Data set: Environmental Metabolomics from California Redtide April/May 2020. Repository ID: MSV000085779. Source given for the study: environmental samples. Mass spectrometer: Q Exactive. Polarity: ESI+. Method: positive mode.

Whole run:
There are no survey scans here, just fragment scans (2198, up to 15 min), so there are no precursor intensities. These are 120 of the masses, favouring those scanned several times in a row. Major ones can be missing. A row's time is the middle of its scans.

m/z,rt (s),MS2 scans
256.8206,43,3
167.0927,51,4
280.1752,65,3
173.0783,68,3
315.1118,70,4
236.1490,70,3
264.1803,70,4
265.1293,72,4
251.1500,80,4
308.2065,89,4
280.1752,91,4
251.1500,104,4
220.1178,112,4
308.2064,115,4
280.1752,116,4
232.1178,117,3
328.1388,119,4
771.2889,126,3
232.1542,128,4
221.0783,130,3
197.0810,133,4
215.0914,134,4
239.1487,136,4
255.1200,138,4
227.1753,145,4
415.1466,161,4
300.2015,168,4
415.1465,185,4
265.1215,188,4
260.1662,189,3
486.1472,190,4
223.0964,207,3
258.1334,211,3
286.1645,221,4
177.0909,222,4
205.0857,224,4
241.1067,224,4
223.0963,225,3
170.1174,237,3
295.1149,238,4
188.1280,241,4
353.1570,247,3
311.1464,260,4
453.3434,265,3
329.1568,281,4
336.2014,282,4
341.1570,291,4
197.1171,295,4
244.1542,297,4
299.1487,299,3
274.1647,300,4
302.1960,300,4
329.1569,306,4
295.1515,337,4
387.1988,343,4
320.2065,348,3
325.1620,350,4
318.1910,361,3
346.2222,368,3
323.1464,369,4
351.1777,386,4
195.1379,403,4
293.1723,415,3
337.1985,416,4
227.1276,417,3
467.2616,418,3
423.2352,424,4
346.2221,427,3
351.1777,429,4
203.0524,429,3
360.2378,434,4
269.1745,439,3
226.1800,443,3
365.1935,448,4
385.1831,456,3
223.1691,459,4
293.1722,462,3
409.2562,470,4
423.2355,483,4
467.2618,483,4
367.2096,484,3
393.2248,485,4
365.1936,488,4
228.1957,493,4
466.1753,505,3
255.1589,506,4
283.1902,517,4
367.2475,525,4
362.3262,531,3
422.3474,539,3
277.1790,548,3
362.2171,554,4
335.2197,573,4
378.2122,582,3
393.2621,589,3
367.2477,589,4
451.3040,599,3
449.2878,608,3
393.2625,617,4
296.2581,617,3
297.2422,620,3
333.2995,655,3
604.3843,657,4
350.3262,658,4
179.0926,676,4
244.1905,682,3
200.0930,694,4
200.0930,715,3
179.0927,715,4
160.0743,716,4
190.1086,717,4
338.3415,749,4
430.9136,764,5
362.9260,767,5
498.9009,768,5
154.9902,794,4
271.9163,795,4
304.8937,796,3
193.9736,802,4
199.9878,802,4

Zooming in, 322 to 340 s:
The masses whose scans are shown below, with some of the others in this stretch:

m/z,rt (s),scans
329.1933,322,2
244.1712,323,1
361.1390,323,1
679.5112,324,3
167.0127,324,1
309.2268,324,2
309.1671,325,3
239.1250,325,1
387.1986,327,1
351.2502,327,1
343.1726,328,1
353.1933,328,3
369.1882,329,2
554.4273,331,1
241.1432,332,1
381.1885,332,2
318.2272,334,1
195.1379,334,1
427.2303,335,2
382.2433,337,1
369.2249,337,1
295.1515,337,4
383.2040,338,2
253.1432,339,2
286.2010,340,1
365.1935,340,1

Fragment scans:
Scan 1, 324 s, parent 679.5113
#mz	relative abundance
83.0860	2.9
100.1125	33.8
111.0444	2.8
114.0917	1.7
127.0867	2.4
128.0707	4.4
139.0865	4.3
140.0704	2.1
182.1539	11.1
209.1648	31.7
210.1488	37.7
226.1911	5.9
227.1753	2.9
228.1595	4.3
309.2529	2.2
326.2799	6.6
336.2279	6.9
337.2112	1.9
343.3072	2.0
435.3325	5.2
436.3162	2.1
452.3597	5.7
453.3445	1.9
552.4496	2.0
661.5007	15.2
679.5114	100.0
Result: Tentatively O=C1CCCCC(=O)NCCCCCCNC(=O)CCCCC(=O)NCCCCCCNC(=O)CCCCC(=O)NCCCCCCN1 or a related isomer (C36H66N6O6, [M+H]+). Estimated probability 0.51.
Candidates for C36H66N6O6 [M+H]+, with the chance of each: O=C1CCCCC(=O)NCCCCCCNC(=O)CCCCC(=O)NCCCCCCNC(=O)CCCCC(=O)NCCCCCCN1 0.35 | none of these 0.65
Assigned peaks: 679.5114 C36H67N6O6+ (precursor) | 661.5007 C36H65N6O5+ (loss of H2O) | 552.4496 C30H58N5O4+ (loss of C6H9NO2) | 453.3445 C24H45N4O4+ | 452.3597 C24H46N5O3+ | 343.3072 C18H39N4O2+ | 228.1595 C12H22NO3+ | 227.1753 C12H23N2O2+ | 226.1911 C12H24N3O+ | 210.1488 C12H20NO2+ | 209.1648 C12H21N2O+ | 182.1539 C11H20NO+ | 140.0704 C7H10NO2+ | 139.0865 C7H11N2O+ | 128.0707 C6H10NO2+ | 127.0867 C6H11N2O+ | 114.0917 C6H12NO+ | 111.0444 C6H7O2+ | 100.1125 C6H14N+ | 83.0860 C6H11+

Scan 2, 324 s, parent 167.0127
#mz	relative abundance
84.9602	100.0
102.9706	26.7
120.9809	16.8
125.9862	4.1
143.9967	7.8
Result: Likely inorganic or metal-containing ion. Estimated probability 0.80.

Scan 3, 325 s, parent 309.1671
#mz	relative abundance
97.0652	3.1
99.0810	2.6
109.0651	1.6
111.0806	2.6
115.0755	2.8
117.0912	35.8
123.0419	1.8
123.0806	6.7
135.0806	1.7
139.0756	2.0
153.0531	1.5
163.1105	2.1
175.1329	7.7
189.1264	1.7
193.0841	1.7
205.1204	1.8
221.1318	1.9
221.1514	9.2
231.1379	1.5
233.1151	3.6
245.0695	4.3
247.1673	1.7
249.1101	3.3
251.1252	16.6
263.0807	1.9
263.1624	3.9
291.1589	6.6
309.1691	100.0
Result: Best ion formula, uncertain: C15H26NaO5+. Estimated probability 0.65.
Assigned peaks: 309.1691 C15H26NaO5+ (precursor) | 263.1624 C14H24NaO3+ (loss of CH2O2) | 251.1252 C12H20NaO4+ (loss of C3H6O) | 249.1101 C12H18NaO4+ (loss of C3H8O) | 247.1673 C14H24NaO2+ (loss of CH2O3) | 233.1151 C12H18NaO3+ (loss of C3H8O2) | 231.1379 C15H19O2+ | 221.1514 C12H22NaO2+ (loss of C3H4O3) | 205.1204 C11H18NaO2+ (loss of C4H8O3) | 193.0841 C9H14NaO3+ (loss of C6H12O2) | 189.1264 C11H18NaO+ (loss of C4H8O4) | 175.1329 C9H19O3+ (loss of C6H7NaO2) | 163.1105 C9H16NaO+ (loss of C6H10O4) | 153.0531 C6H10NaO3+ (loss of C9H16O2) | 139.0756 C8H11O2+ (loss of C7H15NaO3) | 135.0806 C9H11O+ | 123.0419 C5H8NaO2+ (loss of C10H18O3) | 117.0912 C6H13O2+ (loss of C9H13NaO3) | 115.0755 C6H11O2+ (loss of C9H15NaO3) | 111.0806 C7H11O+ (loss of C8H15NaO4) | 109.0651 C7H9O+ | 99.0810 C6H11O+ | 97.0652 C6H9O+

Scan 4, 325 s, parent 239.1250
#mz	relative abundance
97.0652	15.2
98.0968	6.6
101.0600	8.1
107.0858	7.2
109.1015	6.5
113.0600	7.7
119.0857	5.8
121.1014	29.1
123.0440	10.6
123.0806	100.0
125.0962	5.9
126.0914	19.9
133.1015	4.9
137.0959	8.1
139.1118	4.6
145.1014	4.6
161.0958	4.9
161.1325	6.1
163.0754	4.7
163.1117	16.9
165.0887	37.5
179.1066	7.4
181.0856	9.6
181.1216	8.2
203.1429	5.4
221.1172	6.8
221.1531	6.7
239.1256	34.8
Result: C11H20NaO4+; most likely C11H20O4 as [M+Na]+. No structure assigned. A better scan would help confirm this. Estimated probability 0.83.
Assigned peaks: 239.1256 C11H20NaO4+ (precursor) | 179.1066 C11H15O2+ | 165.0887 C8H14NaO2+ (loss of C3H6O2) | 163.1117 C11H15O+ | 161.0958 C11H13O+ | 145.1014 C11H13+ | 139.1118 C9H15O+ (loss of C2H5NaO3) | 133.1015 C10H13+ | 125.0962 C8H13O+ (loss of C3H7NaO3) | 123.0440 C7H7O2+ | 119.0857 C9H11+ | 113.0600 C6H9O2+ (loss of C5H11NaO2) | 109.1015 C8H13+ (loss of C3H7NaO4) | 107.0858 C8H11+ | 101.0600 C5H9O2+ (loss of C6H11NaO2) | 97.0652 C6H9O+ (loss of C5H11NaO3)

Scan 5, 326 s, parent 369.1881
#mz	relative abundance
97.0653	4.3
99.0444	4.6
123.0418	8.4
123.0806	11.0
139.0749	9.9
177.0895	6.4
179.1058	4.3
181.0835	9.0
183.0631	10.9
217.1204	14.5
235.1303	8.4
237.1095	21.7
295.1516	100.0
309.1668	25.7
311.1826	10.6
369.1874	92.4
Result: Best ion formula, uncertain: C17H30NaO7+. Estimated probability 0.59.
Assigned peaks: 369.1874 C17H30NaO7+ (precursor) | 311.1826 C15H28NaO5+ (loss of C2H2O2) | 295.1516 C14H24NaO5+ (loss of C3H6O2) | 237.1095 C11H18NaO4+ (loss of C6H12O3) | 235.1303 C12H20NaO3+ (loss of C5H10O4) | 217.1204 C12H18NaO2+ (loss of C5H12O5) | 183.0631 C7H12NaO4+ (loss of C10H18O3) | 181.0835 C8H14NaO3+ (loss of C9H16O4) | 177.0895 C9H14NaO2+ (loss of C8H16O5) | 139.0749 C8H11O2+ | 123.0418 C5H8NaO2+ | 99.0444 C5H7O2+ | 97.0653 C6H9O+

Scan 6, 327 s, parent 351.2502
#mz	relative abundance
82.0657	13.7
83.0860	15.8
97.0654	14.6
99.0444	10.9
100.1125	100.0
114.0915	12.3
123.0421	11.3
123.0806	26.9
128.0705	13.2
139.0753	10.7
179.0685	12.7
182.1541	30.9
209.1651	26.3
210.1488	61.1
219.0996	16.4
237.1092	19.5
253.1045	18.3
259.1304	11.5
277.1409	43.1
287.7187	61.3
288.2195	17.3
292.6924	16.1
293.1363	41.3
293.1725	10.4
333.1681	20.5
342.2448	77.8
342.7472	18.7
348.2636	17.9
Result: Fragments with one fitting formula: 128.0705 C6H10NO2+, 114.0915 C6H12NO+, 100.1125 C6H14N+, 99.0444 C5H7O2+, 97.0654 C6H9O+, 83.0860 C6H11+, 82.0657 C5H8N+.

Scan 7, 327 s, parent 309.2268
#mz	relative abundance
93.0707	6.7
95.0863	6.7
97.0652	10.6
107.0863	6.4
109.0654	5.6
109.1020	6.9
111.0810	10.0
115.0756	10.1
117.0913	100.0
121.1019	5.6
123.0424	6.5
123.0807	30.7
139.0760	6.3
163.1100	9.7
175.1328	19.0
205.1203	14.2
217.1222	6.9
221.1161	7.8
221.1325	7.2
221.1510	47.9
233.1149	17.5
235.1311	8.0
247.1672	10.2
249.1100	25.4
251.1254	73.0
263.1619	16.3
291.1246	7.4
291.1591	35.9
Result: Best ion formula, uncertain: C15H33O6+. A better scan would help confirm this.

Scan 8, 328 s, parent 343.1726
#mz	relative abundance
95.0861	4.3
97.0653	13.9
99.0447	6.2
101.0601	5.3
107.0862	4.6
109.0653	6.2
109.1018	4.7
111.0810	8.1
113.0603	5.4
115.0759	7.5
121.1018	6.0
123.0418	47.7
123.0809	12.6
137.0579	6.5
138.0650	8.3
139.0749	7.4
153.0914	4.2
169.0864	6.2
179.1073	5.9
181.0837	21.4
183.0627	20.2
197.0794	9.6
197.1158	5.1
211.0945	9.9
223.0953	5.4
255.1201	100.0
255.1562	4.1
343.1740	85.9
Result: Best ion formula, uncertain: C15H28NaO7+. Estimated probability 0.59.
Assigned peaks: 343.1740 C15H28NaO7+ (precursor) | 255.1562 C12H24NaO4+ (loss of C3H4O3) | 255.1201 C11H20NaO5+ (loss of C4H8O2) | 223.0953 C10H16NaO4+ (loss of C5H12O3) | 211.0945 C9H16NaO4+ (loss of C6H12O3) | 197.1158 C9H18NaO3+ (loss of C6H10O4) | 197.0794 C8H14NaO4+ (loss of C7H14O3) | 183.0627 C7H12NaO4+ (loss of C8H16O3) | 181.0837 C8H14NaO3+ (loss of C7H14O4) | 179.1073 C11H15O2+ | 169.0864 C9H13O3+ | 153.0914 C9H13O2+ | 139.0749 C8H11O2+ | 137.0579 C6H10NaO2+ | 123.0418 C5H8NaO2+ | 115.0759 C6H11O2+ | 113.0603 C6H9O2+ | 111.0810 C7H11O+ | 109.1018 C8H13+ | 109.0653 C7H9O+ | 107.0862 C8H11+ | 101.0601 C5H9O2+ | 99.0447 C5H7O2+ | 97.0653 C6H9O+ | 95.0861 C7H11+

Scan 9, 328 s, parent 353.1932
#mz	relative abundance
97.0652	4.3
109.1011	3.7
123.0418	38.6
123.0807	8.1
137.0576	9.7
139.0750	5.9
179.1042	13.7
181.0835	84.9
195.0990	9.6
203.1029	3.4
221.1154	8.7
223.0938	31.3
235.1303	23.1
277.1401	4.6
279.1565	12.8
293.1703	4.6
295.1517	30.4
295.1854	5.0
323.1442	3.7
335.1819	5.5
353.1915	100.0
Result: Fragments with one fitting formula: 97.0652 C6H9O+.

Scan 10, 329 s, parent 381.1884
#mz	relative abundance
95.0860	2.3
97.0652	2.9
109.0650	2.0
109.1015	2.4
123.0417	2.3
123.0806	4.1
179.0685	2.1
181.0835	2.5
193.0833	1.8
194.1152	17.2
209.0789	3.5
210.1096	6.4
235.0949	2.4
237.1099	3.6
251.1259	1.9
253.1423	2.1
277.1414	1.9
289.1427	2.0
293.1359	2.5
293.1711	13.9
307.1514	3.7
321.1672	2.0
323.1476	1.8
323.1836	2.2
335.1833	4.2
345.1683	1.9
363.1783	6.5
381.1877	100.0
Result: C18H30NaO7+; most likely C18H30O7 as [M+Na]+. No structure assigned. Estimated probability 0.89.
Assigned peaks: 381.1877 C18H30NaO7+ (precursor) | 363.1783 C18H28NaO6+ (loss of H2O) | 335.1833 C17H28NaO5+ (loss of CH2O2) | 323.1836 C16H28NaO5+ (loss of C2H2O2) | 323.1476 C15H24NaO6+ (loss of C3H6O) | 321.1672 C16H26NaO5+ (loss of C2H4O2) | 307.1514 C15H24NaO5+ (loss of C3H6O2) | 293.1359 C14H22NaO5+ (loss of C4H8O2) | 277.1414 C14H22NaO4+ (loss of C4H8O3) | 253.1423 C12H22NaO4+ (loss of C6H8O3) | 251.1259 C12H20NaO4+ (loss of C6H10O3) | 237.1099 C11H18NaO4+ (loss of C7H12O3) | 235.0949 C11H16NaO4+ (loss of C7H14O3) | 209.0789 C9H14NaO4+ (loss of C9H16O3) | 193.0833 C9H14NaO3+ (loss of C9H16O4) | 181.0835 C8H14NaO3+ | 179.0685 C8H12NaO3+ | 123.0417 C5H8NaO2+ | 109.1015 C8H13+ | 109.0650 C7H9O+ | 97.0652 C6H9O+ | 95.0860 C7H11+

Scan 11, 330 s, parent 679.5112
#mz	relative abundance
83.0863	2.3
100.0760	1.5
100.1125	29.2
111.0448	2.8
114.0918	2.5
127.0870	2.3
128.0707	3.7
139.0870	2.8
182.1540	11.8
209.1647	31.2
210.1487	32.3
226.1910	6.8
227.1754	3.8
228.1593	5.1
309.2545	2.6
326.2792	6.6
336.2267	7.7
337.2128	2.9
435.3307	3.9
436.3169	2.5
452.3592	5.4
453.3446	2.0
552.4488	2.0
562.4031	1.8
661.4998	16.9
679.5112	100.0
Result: Tentatively O=C1CCCCC(=O)NCCCCCCNC(=O)CCCCC(=O)NCCCCCCNC(=O)CCCCC(=O)NCCCCCCN1 or a related isomer (C36H66N6O6, [M+H]+). Estimated probability 0.51.
Candidates for C36H66N6O6 [M+H]+, with the chance of each: O=C1CCCCC(=O)NCCCCCCNC(=O)CCCCC(=O)NCCCCCCNC(=O)CCCCC(=O)NCCCCCCN1 0.35 | none of these 0.65
Assigned peaks: 679.5112 C36H67N6O6+ (precursor) | 552.4488 C30H58N5O4+ (loss of C6H9NO2) | 453.3446 C24H45N4O4+ | 452.3592 C24H46N5O3+ | 435.3307 C19H43N6O5+ | 337.2128 C18H29N2O4+ | 309.2545 C18H33N2O2+ | 228.1593 C12H22NO3+ | 227.1754 C12H23N2O2+ | 226.1910 C12H24N3O+ | 210.1487 C12H20NO2+ | 209.1647 C12H21N2O+ | 182.1540 C11H20NO+ | 139.0870 C7H11N2O+ | 128.0707 C6H10NO2+ | 127.0870 C6H11N2O+ | 114.0918 C6H12NO+ | 111.0448 C6H7O2+ | 100.1125 C6H14N+ | 100.0760 C5H10NO+ | 83.0863 C6H11+

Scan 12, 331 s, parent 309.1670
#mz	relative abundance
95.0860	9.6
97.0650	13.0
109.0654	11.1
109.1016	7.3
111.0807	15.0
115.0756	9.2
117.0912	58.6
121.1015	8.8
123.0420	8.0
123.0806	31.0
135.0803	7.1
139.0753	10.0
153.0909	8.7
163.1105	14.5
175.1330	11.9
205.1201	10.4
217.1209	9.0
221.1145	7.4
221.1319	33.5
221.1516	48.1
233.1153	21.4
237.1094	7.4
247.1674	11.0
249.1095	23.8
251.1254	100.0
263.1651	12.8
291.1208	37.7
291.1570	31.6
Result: Losses from the precursor: H2O to 291.1570, C6H10O4 to 163.1105. Fragments with one fitting formula: 117.0912 C6H13O2+, 115.0756 C6H11O2+, 111.0807 C7H11O+, 109.1016 C8H13+, 109.0654 C7H9O+, 97.0650 C6H9O+, 95.0860 C7H11+. Candidate ion formulas, none certain: C15H26NaO5+ 0.14.

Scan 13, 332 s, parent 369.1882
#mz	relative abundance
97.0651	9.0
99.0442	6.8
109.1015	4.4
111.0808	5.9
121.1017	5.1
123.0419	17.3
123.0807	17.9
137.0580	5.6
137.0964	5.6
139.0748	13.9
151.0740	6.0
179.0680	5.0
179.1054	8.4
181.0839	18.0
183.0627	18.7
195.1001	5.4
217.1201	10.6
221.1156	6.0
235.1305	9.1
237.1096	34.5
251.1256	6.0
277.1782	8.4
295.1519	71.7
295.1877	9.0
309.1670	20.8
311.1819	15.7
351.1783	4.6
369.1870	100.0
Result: Best ion formula, uncertain: C17H30NaO7+. Estimated probability 0.59.
Assigned peaks: 369.1870 C17H30NaO7+ (precursor) | 351.1783 C17H28NaO6+ (loss of H2O) | 309.1670 C15H26NaO5+ (loss of C2H4O2) | 295.1877 C15H28NaO4+ (loss of C2H2O3) | 295.1519 C14H24NaO5+ (loss of C3H6O2) | 277.1782 C15H26NaO3+ (loss of C2H4O4) | 251.1256 C12H20NaO4+ (loss of C5H10O3) | 237.1096 C11H18NaO4+ (loss of C6H12O3) | 235.1305 C12H20NaO3+ (loss of C5H10O4) | 221.1156 C11H18NaO3+ (loss of C6H12O4) | 217.1201 C12H18NaO2+ (loss of C5H12O5) | 195.1001 C9H16NaO3+ (loss of C8H14O4) | 183.0627 C7H12NaO4+ (loss of C10H18O3) | 181.0839 C8H14NaO3+ (loss of C9H16O4) | 179.1054 C9H16NaO2+ (loss of C8H14O5) | 179.0680 C8H12NaO3+ (loss of C9H18O4) | 151.0740 C7H12NaO2+ | 139.0748 C8H11O2+ | 137.0580 C6H10NaO2+ | 123.0419 C5H8NaO2+ | 111.0808 C7H11O+ | 109.1015 C8H13+ | 99.0442 C5H7O2+ | 97.0651 C6H9O+

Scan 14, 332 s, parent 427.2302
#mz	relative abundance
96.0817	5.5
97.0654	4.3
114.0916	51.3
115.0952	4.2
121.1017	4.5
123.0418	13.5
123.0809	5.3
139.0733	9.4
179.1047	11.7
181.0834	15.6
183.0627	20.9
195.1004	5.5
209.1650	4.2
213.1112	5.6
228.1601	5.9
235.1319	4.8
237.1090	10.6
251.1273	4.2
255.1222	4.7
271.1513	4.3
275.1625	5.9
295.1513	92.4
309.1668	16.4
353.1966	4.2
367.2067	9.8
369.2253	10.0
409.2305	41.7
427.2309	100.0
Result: C20H36NaO8+; most likely C20H36O8 as [M+Na]+. No structure assigned. Estimated probability 0.80.
Candidates for C20H36O8 [M+Na]+, with the chance of each: CC1CC(O)(CO)C(=O)C(C)C(O)C(C)C(C)OC(=O)C(C)C(O)C(C)C1O 0.07 | CCC1OC(=O)C(C)C(O)C(C)C(O)C(C)(O)CC(C)C(=O)C(C)C(O)C1O (in silico) 0.03 | none of these 0.90
Assigned peaks: 427.2309 C20H36NaO8+ (precursor) | 369.2253 C18H34NaO6+ (loss of C2H2O2) | 353.1966 C19H29O6+ | 295.1513 C14H24NaO5+ (loss of C6H12O3) | 275.1625 C15H24NaO3+ (loss of C5H12O5) | 271.1513 C12H24NaO5+ (loss of C8H12O3) | 235.1319 C12H20NaO3+ (loss of C8H16O5) | 213.1112 C9H18NaO4+ | 195.1004 C9H16NaO3+ | 183.0627 C7H12NaO4+ | 181.0834 C8H14NaO3+ | 179.1047 C9H16NaO2+ | 139.0733 C6H12NaO2+ | 123.0418 C5H8NaO2+ | 97.0654 C6H9O+

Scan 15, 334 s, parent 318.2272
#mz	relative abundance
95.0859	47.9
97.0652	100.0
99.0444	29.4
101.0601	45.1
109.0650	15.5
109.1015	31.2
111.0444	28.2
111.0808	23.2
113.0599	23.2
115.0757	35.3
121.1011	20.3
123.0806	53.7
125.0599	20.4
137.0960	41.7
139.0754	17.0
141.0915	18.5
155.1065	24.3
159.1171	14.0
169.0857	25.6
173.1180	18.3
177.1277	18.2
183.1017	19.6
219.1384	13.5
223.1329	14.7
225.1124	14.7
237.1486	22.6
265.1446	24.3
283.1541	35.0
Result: C16H32NO5+; most likely C16H28O5 as [M+NH4]+. No structure assigned. A better scan would help confirm this. Estimated probability 0.82.
Assigned peaks: 237.1486 C14H21O3+ | 223.1329 C13H19O3+ | 219.1384 C14H19O2+ | 173.1180 C9H17O3+ (loss of C7H15NO2) | 169.0857 C9H13O3+ | 159.1171 C12H15+ | 155.1065 C9H15O2+ (loss of C7H17NO3) | 141.0915 C8H13O2+ (loss of C8H19NO3) | 139.0754 C8H11O2+ | 125.0599 C7H9O2+ | 115.0757 C6H11O2+ | 113.0599 C6H9O2+ | 111.0808 C7H11O+ | 111.0444 C6H7O2+ | 109.1015 C8H13+ | 109.0650 C7H9O+ | 101.0601 C5H9O2+ | 99.0444 C5H7O2+ | 97.0652 C6H9O+ | 95.0859 C7H11+

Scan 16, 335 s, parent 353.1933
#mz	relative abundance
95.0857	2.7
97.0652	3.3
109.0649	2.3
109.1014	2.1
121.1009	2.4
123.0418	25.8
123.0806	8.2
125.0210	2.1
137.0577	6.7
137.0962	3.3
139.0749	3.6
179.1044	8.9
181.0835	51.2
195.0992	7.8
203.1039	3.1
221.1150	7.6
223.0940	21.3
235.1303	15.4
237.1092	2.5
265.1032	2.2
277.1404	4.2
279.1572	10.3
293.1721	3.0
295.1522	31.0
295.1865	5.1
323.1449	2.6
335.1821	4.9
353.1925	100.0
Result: C17H30NaO6+; most likely C17H30O6 as [M+Na]+. No structure assigned. Estimated probability 0.88.
Assigned peaks: 353.1925 C17H30NaO6+ (precursor) | 295.1522 C14H24NaO5+ (loss of C3H6O) | 293.1721 C15H26NaO4+ (loss of C2H4O2) | 279.1572 C14H24NaO4+ (loss of C3H6O2) | 235.1303 C12H20NaO3+ (loss of C5H10O3) | 223.0940 C10H16NaO4+ (loss of C7H14O2) | 221.1150 C11H18NaO3+ (loss of C6H12O3) | 203.1039 C11H16NaO2+ (loss of C6H14O4) | 195.0992 C9H16NaO3+ (loss of C8H14O3) | 181.0835 C8H14NaO3+ (loss of C9H16O3) | 179.1044 C9H16NaO2+ (loss of C8H14O4) | 139.0749 C8H11O2+ | 137.0577 C6H10NaO2+ | 125.0210 C4H6NaO3+ | 123.0418 C5H8NaO2+ | 109.1014 C8H13+ | 109.0649 C7H9O+ | 97.0652 C6H9O+ | 95.0857 C7H11+

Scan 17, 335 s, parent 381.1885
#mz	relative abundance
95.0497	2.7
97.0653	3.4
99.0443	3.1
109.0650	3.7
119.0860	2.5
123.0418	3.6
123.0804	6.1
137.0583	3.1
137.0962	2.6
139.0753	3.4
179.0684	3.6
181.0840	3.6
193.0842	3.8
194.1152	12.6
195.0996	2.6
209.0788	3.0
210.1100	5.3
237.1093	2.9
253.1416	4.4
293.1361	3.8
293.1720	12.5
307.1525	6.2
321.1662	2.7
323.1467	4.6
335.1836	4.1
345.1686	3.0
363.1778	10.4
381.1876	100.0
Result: C18H30NaO7+; most likely C18H30O7 as [M+Na]+. No structure assigned. Estimated probability 0.88.
Assigned peaks: 381.1876 C18H30NaO7+ (precursor) | 363.1778 C18H28NaO6+ (loss of H2O) | 335.1836 C17H28NaO5+ (loss of CH2O2) | 323.1467 C15H24NaO6+ (loss of C3H6O) | 307.1525 C15H24NaO5+ (loss of C3H6O2) | 293.1720 C15H26NaO4+ (loss of C3H4O3) | 293.1361 C14H22NaO5+ (loss of C4H8O2) | 253.1416 C12H22NaO4+ (loss of C6H8O3) | 237.1093 C11H18NaO4+ (loss of C7H12O3) | 209.0788 C9H14NaO4+ (loss of C9H16O3) | 195.0996 C9H16NaO3+ (loss of C9H14O4) | 193.0842 C9H14NaO3+ (loss of C9H16O4) | 181.0840 C8H14NaO3+ | 179.0684 C8H12NaO3+ | 139.0753 C8H11O2+ | 137.0583 C6H10NaO2+ | 123.0418 C5H8NaO2+ | 119.0860 C9H11+ | 109.0650 C7H9O+ | 99.0443 C5H7O2+ | 97.0653 C6H9O+ | 95.0497 C6H7O+

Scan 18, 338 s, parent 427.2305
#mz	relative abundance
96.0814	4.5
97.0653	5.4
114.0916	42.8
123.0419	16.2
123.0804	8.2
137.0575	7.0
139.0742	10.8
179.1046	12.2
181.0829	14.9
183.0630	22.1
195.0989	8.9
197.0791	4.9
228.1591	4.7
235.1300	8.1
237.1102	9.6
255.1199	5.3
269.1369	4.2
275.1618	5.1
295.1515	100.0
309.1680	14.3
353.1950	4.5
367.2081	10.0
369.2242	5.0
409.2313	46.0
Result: C20H36NaO8+; most likely C20H36O8 as [M+Na]+. No structure assigned. Estimated probability 0.81.
Candidates for C20H36O8 [M+Na]+, with the chance of each: CC1CC(O)(CO)C(=O)C(C)C(O)C(C)C(C)OC(=O)C(C)C(O)C(C)C1O 0.07 | CCC1OC(=O)C(C)C(O)C(C)C(O)C(C)(O)CC(C)C(=O)C(C)C(O)C1O (in silico) 0.03 | none of these 0.90
Assigned peaks: 353.1950 C17H30NaO6+ (loss of C3H6O2) | 309.1680 C15H26NaO5+ (loss of C5H10O3) | 295.1515 C14H24NaO5+ (loss of C6H12O3) | 275.1618 C15H24NaO3+ (loss of C5H12O5) | 269.1369 C12H22NaO5+ (loss of C8H14O3) | 255.1199 C11H20NaO5+ (loss of C9H16O3) | 237.1102 C11H18NaO4+ (loss of C9H18O4) | 235.1300 C12H20NaO3+ (loss of C8H16O5) | 197.0791 C8H14NaO4+ | 195.0989 C9H16NaO3+ | 183.0630 C7H12NaO4+ | 179.1046 C9H16NaO2+ | 139.0742 C6H12NaO2+ | 137.0575 C6H10NaO2+ | 123.0419 C5H8NaO2+ | 97.0653 C6H9O+

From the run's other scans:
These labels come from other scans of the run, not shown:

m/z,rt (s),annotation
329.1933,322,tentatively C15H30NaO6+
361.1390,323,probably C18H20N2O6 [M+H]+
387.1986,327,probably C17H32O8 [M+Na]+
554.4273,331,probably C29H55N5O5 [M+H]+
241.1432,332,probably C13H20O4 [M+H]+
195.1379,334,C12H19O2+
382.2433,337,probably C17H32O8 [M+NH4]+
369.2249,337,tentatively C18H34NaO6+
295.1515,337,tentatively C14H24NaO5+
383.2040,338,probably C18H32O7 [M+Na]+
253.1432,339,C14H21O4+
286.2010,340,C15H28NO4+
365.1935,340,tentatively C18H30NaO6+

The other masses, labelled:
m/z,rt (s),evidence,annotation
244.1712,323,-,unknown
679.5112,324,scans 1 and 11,"tentatively O=C1CCCCC(=O)NCCCCCCNC(=O)CCCCC(=O)NCCCCCCNC(=O)CCCCC(=O)NCCCCCCN1 or an isomer, C36H66N6O6 [M+H]+, usually a lab contaminant"
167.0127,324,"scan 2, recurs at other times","probably an inorganic or metal-containing ion (perhaps background, or a peak's tail)"
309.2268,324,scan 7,tentatively C15H33O6+
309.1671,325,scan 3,tentatively C15H26NaO5+
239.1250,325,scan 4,probably C11H20O4 [M+Na]+
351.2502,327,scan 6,unknown
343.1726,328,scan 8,tentatively C15H28NaO7+
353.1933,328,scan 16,probably C17H30O6 [M+Na]+
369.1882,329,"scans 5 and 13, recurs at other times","tentatively C17H30NaO7+ (perhaps background, or a peak's tail)"
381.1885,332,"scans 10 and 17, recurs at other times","probably C18H30O7 [M+Na]+ (perhaps background, or a peak's tail)"
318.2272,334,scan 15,probably C16H28O5 [M+NH4]+
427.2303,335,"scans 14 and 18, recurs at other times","probably C20H36O8 [M+Na]+ (perhaps background, or a peak's tail)"